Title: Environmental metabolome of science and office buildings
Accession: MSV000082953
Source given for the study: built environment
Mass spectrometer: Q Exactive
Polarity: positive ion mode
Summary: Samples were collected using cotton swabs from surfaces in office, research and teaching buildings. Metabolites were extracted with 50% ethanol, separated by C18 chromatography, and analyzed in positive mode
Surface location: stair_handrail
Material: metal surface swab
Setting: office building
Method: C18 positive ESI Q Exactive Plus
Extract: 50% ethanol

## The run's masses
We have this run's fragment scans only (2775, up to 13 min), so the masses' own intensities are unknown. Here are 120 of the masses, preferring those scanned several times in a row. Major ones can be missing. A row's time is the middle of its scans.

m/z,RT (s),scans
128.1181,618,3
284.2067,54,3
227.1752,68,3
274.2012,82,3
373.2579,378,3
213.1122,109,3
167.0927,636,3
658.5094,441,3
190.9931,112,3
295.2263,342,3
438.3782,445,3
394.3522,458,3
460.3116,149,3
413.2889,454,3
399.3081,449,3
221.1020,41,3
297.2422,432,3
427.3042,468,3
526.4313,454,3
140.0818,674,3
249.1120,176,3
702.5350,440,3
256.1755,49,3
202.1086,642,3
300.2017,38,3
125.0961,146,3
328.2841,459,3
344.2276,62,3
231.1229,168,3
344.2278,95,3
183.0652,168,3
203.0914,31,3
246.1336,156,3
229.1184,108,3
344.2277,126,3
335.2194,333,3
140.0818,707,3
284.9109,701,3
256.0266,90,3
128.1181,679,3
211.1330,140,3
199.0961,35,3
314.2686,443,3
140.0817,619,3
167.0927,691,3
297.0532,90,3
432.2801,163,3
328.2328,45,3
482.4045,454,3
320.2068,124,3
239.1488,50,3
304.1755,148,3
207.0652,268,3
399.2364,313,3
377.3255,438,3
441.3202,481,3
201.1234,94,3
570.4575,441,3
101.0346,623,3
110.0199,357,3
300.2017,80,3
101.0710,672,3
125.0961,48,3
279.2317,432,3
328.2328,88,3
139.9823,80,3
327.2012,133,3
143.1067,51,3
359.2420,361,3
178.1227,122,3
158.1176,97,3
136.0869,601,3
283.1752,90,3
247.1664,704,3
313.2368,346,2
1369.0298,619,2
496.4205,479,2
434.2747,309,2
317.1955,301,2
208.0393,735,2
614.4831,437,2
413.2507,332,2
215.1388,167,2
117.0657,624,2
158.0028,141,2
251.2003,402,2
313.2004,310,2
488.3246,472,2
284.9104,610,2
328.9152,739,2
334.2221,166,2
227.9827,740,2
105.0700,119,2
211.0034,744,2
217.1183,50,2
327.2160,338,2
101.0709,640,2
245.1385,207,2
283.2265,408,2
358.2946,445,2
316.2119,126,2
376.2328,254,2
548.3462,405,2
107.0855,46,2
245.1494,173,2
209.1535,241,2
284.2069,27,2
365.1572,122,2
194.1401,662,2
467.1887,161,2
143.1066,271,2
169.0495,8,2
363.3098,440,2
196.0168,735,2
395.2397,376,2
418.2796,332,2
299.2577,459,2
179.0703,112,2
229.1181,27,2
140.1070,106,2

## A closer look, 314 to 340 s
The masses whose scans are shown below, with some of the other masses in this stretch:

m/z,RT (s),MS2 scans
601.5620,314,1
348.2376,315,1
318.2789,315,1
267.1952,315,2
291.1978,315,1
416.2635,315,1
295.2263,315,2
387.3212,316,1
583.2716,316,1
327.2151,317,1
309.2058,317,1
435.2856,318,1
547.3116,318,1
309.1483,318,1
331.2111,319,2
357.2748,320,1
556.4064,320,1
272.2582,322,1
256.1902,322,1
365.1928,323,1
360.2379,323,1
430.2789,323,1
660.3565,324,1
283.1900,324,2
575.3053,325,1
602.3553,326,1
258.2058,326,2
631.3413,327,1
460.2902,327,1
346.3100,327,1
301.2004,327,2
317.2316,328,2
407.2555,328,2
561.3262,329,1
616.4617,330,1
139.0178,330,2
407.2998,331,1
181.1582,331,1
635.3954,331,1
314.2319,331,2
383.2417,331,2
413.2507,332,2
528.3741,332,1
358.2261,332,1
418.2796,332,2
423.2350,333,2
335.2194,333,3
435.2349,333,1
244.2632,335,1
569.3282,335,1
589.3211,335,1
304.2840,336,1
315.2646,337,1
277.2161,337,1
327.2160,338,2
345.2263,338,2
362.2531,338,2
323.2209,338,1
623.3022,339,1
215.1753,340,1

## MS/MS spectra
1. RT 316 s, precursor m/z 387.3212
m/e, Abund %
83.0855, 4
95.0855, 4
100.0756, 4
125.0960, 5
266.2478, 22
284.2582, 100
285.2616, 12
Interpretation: Ion C21H43N2O4+, likely [M+H]+ of C21H42N2O4; structure open. Likely class: Carboxylic acids and derivatives.
Candidates for C21H42N2O4 [M+H]+, with the chance of each: CCCCCCCCCCCC(O)CC(=O)NCCC[N+](C)(C)CC(=O)[O-] (in silico): 0.07 | C[N+](C)(CCCNC(=O)CCCCCCCCCCCCCO)CC(=O)[O-] (in silico): 0.03 | not listed: 0.90

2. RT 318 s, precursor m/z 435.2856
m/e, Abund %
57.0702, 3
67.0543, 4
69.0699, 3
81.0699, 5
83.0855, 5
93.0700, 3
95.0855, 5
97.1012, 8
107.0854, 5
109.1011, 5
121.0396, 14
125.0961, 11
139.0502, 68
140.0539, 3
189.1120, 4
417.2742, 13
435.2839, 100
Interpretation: Composition C24H39N2O5+; not identified further.

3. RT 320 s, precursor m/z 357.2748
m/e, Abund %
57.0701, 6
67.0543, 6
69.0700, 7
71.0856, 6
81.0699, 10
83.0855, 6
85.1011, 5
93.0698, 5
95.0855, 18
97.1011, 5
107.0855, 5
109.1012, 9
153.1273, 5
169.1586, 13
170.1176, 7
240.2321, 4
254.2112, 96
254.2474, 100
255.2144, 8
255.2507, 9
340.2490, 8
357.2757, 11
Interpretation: Ion formula probably C19H37N2O4+.

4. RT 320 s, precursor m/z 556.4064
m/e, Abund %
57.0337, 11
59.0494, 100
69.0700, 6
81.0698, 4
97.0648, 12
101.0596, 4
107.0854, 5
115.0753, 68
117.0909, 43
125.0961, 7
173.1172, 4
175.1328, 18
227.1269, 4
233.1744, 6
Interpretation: Ion C27H58NO10+, likely [M+NH4]+ of C27H54O10; structure open. Likely class: Organooxygen compounds.
Candidates for C27H54O10 [M+NH4]+, with the chance of each: CC(O)COC(C)COC(C)COC(C)COC(C)COC(C)COC(C)COC(C)COCC1CO1 (in silico): 0.11 | CC(CO)OCC(C)OCC(C)OCC(C)OCC(C)OCC(C)OCC(C)OCC(C)OCC1CO1 (in silico): 0.03 | not listed: 0.86

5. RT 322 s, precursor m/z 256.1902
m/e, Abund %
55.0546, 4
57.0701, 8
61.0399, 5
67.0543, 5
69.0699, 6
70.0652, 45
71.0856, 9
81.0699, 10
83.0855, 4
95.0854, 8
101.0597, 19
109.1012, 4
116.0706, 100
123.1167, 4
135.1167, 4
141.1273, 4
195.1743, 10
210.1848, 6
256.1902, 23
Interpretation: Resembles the [M+H]+ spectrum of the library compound (CCCCCCCCC(=O)NC(CCC)C(=O)O, m/z 258.2064); the precursor differs by -H2. That gives C14H25NO3 ([M+H]+). The scaffold is a hypothesis.

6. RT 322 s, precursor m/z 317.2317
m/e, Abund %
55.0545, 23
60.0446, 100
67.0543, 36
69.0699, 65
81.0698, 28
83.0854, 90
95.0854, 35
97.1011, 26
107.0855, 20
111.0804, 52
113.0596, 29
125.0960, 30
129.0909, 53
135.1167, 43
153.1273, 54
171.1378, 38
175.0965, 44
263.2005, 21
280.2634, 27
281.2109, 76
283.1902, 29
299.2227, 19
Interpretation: Ion C17H33O5+, likely [M+H]+ of C17H32O5; structure open.

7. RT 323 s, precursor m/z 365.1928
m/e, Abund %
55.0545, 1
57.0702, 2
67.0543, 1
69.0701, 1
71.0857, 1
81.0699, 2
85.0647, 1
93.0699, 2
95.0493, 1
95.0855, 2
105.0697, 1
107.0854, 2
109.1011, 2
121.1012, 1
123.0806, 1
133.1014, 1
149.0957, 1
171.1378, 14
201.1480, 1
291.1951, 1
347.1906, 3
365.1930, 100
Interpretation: Ion C18H30NaO6+, likely [M+Na]+ of C18H30O6; structure open.

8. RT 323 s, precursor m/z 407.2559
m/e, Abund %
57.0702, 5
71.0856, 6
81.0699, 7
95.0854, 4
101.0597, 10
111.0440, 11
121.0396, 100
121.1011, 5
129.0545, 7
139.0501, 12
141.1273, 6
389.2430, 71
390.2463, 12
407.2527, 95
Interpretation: Ion C22H35N2O5+, likely [M+H]+ of C22H34N2O5; structure open.
Candidates for C22H34N2O5 [M+H]+, with the chance of each: O=C(O)CCCCCCCCCCCCCCC(=O)Nc1ncccc1C(=O)O (in silico): 0.18 | not listed: 0.82

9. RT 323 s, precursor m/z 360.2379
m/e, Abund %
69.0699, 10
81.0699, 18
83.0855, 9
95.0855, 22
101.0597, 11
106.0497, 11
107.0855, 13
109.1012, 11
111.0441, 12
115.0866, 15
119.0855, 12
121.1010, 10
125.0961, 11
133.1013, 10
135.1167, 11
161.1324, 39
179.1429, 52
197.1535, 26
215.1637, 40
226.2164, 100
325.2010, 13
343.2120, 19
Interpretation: Comes out with scan 7, and the two masses fit one molecule, C18H30O6, as [M+Na]+ there and [M+NH4]+ here. The ion is then C18H34NO6+.

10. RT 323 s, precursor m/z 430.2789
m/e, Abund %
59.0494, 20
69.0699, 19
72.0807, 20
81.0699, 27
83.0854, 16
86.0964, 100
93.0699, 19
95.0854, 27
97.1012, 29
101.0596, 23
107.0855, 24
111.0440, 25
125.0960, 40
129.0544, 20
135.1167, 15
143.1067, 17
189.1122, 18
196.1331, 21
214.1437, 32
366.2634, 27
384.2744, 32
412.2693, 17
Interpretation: Ion C22H40NO7+, likely [M+H]+ of C22H39NO7; structure open.

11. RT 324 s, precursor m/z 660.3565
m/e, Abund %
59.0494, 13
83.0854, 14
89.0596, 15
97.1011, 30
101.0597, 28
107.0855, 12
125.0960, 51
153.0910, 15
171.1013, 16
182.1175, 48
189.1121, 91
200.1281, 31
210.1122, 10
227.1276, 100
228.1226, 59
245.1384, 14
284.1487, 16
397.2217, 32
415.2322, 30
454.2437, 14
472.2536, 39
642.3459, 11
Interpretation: Ion C32H54NO13+, likely [M+H]+ of C32H53NO13; structure open.

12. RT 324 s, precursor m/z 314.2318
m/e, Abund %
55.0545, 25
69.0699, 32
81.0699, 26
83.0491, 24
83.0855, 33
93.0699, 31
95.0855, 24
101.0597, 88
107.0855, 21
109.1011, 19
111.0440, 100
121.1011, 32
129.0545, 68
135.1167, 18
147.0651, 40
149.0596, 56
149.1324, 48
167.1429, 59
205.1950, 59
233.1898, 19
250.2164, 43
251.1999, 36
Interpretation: Ion formula probably C17H32NO4+.

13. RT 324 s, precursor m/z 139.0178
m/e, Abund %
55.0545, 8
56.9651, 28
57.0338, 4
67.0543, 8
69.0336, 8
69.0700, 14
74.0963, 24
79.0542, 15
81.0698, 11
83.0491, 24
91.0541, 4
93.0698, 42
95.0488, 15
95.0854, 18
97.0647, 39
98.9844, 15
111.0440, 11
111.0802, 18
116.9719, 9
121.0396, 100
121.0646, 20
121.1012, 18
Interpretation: Fragments with one fitting formula: 55.0545 C4H7+.

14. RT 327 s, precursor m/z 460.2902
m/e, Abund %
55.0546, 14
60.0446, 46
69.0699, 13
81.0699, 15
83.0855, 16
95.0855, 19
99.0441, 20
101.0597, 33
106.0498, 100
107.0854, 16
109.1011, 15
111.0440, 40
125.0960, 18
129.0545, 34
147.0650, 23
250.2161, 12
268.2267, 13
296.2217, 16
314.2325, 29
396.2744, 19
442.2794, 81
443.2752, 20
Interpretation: Composition C23H42NO8+; not identified further.

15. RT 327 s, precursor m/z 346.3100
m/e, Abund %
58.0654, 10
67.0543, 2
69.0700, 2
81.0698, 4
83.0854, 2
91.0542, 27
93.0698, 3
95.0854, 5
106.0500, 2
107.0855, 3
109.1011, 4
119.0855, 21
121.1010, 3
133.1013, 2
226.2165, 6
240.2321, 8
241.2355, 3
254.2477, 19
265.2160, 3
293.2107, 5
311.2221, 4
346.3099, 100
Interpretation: Composition C23H40NO+; not identified further.

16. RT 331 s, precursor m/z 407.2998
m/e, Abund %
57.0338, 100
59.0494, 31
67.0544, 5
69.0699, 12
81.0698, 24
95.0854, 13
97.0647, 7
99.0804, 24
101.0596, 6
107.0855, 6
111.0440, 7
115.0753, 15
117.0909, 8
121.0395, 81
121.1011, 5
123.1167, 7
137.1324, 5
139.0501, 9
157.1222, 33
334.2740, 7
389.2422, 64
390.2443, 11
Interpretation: Ion C21H43O7+, likely [M+H]+ of C21H42O7; structure open. Likely class: Organooxygen compounds. This scan alone may not settle the call.
Candidates for C21H42O7 [M+H]+, with the chance of each: C=CCOCC(C)OCC(C)OCC(C)OCC(C)OCC(C)OCC(C)O: 0.44 | not listed: 0.56

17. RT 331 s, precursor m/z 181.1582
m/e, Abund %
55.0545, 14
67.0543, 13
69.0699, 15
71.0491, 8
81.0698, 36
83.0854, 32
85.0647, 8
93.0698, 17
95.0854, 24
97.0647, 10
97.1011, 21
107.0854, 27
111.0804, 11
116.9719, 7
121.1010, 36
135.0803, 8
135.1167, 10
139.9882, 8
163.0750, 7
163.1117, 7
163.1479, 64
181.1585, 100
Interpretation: Composition C12H21O+; not identified further.

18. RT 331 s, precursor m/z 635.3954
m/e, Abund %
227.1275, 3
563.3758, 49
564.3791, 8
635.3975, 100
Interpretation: Ion formula probably C30H60NaO12+. This ion alone may not settle the call.

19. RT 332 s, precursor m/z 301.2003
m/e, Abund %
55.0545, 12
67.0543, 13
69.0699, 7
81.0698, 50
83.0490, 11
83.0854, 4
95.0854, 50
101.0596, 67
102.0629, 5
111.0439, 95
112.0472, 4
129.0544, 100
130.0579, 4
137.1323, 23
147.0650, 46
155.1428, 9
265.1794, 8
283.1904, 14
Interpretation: Composition C16H29O5+; not identified further.

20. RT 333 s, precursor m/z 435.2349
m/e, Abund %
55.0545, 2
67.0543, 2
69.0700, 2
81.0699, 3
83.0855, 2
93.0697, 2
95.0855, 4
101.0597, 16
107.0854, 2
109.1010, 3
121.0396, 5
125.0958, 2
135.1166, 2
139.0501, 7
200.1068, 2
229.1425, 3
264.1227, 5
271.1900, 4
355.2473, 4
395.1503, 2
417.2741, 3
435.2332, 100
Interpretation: Composition C22H36NaO7+; not identified further. This ion alone may not settle the call.

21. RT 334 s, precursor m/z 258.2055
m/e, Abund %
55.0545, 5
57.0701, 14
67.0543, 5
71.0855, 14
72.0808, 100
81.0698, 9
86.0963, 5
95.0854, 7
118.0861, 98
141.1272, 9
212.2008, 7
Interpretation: [M+H]+ of C14H27NO3; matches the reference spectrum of O=C(CCCCCCCC)NC(CCC)C(=O)O.

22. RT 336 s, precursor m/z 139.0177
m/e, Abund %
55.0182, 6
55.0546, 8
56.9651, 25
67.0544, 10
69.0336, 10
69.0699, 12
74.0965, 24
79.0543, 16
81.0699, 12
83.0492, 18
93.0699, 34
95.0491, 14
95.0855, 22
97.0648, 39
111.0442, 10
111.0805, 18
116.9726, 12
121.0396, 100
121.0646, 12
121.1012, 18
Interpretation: Fragments with one fitting formula: 55.0546 C4H7+.

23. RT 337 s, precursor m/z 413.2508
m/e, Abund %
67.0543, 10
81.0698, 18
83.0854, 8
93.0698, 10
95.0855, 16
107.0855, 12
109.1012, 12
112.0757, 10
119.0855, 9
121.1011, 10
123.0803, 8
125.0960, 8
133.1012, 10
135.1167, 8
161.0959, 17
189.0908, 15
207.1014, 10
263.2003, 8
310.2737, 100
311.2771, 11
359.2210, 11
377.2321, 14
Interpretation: Fragments with one fitting formula: 112.0757 C6H10NO+, 109.1012 C8H13+, 107.0855 C8H11+, 95.0855 C7H11+, 81.0698 C6H9+.

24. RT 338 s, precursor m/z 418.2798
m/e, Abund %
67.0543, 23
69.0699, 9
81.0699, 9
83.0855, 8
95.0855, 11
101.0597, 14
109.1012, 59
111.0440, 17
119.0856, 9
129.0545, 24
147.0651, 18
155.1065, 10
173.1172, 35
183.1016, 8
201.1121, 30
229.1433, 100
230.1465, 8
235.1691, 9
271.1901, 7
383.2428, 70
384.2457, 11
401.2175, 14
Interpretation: Ion formula probably C21H40NO7+.

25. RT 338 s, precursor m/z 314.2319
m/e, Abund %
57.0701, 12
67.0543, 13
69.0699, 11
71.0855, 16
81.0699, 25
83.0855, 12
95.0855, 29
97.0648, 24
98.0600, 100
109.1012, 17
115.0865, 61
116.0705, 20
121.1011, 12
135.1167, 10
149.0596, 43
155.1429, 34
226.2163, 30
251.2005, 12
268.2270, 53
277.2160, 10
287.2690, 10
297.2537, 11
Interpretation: Ion formula probably C17H32NO4+.

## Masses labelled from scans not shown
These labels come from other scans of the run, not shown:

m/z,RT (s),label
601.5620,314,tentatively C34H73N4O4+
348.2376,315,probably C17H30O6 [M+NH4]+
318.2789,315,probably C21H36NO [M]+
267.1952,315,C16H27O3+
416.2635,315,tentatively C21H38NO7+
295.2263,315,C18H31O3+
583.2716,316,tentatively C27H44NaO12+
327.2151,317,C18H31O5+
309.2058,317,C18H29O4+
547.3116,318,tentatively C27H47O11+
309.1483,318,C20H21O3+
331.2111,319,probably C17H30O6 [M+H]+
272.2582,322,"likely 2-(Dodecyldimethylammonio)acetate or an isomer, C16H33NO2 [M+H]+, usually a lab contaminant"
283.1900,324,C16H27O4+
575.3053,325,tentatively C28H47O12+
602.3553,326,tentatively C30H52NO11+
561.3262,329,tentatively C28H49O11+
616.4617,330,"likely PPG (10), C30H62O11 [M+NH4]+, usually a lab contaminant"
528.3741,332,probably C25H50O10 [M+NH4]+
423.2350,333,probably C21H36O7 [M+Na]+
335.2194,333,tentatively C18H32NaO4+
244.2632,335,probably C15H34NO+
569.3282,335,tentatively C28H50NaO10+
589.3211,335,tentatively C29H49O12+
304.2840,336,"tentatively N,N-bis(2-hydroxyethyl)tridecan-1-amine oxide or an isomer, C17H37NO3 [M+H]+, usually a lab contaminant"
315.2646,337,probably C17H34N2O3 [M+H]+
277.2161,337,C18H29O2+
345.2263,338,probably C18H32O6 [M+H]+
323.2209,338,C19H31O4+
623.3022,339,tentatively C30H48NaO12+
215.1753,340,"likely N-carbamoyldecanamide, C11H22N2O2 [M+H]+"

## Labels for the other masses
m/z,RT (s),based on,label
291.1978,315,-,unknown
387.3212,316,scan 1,probably C21H42N2O4 [M+H]+
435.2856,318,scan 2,C24H39N2O5+
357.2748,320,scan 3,tentatively C19H37N2O4+
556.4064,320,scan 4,probably C27H54O10 [M+NH4]+
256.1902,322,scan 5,probably C14H25NO3 [M+H]+
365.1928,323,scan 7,probably C18H30O6 [M+Na]+
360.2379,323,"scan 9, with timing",probably [M+NH4]+ of the molecule that gives 365.1928 (C18H30O6)
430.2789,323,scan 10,probably C22H39NO7 [M+H]+
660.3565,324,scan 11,probably C32H53NO13 [M+H]+
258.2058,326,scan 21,"putatively CCCCCCCCC(=O)NC(CCC)C(=O)O, C14H27NO3 [M+H]+"
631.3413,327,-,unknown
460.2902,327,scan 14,C23H42NO8+
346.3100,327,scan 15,C23H40NO+
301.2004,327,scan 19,C16H29O5+
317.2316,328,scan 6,probably C17H32O5 [M+H]+
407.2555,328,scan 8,probably C22H34N2O5 [M+H]+
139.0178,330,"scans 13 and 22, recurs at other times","unknown (perhaps background, or a peak's tail)"
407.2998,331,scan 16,probably C21H42O7 [M+H]+
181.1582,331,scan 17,C12H21O+
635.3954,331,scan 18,tentatively C30H60NaO12+
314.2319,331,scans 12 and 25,tentatively C17H32NO4+
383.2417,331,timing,probably [M+H-H2O]+ of the molecule that gives 423.2350 (C21H36O7)
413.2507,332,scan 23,unknown
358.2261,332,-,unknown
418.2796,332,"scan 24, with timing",probably [M+NH4]+ of the molecule that gives 423.2350 (C21H36O7)
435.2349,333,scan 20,probably C22H36NaO7+
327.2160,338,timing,probably [M+H-H2O]+ of the molecule that gives 345.2263 (C18H32O6)
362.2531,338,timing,probably [M+NH4]+ of the molecule that gives 345.2263 (C18H32O6)

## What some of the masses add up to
- At 323 s, 2 masses probably come from one molecule, C18H30O6: 365.1928 [M+Na]+ and 360.2379 [M+NH4]+.
- At 333 s, 3 masses probably come from one molecule, C21H36O7: 423.2350 [M+Na]+, 418.2796 [M+NH4]+ and 383.2417 [M+H-H2O]+.
- At 338 s, 3 masses probably come from one molecule, C18H32O6: 345.2263 [M+H]+, 362.2531 [M+NH4]+ and 327.2160 [M+H-H2O]+.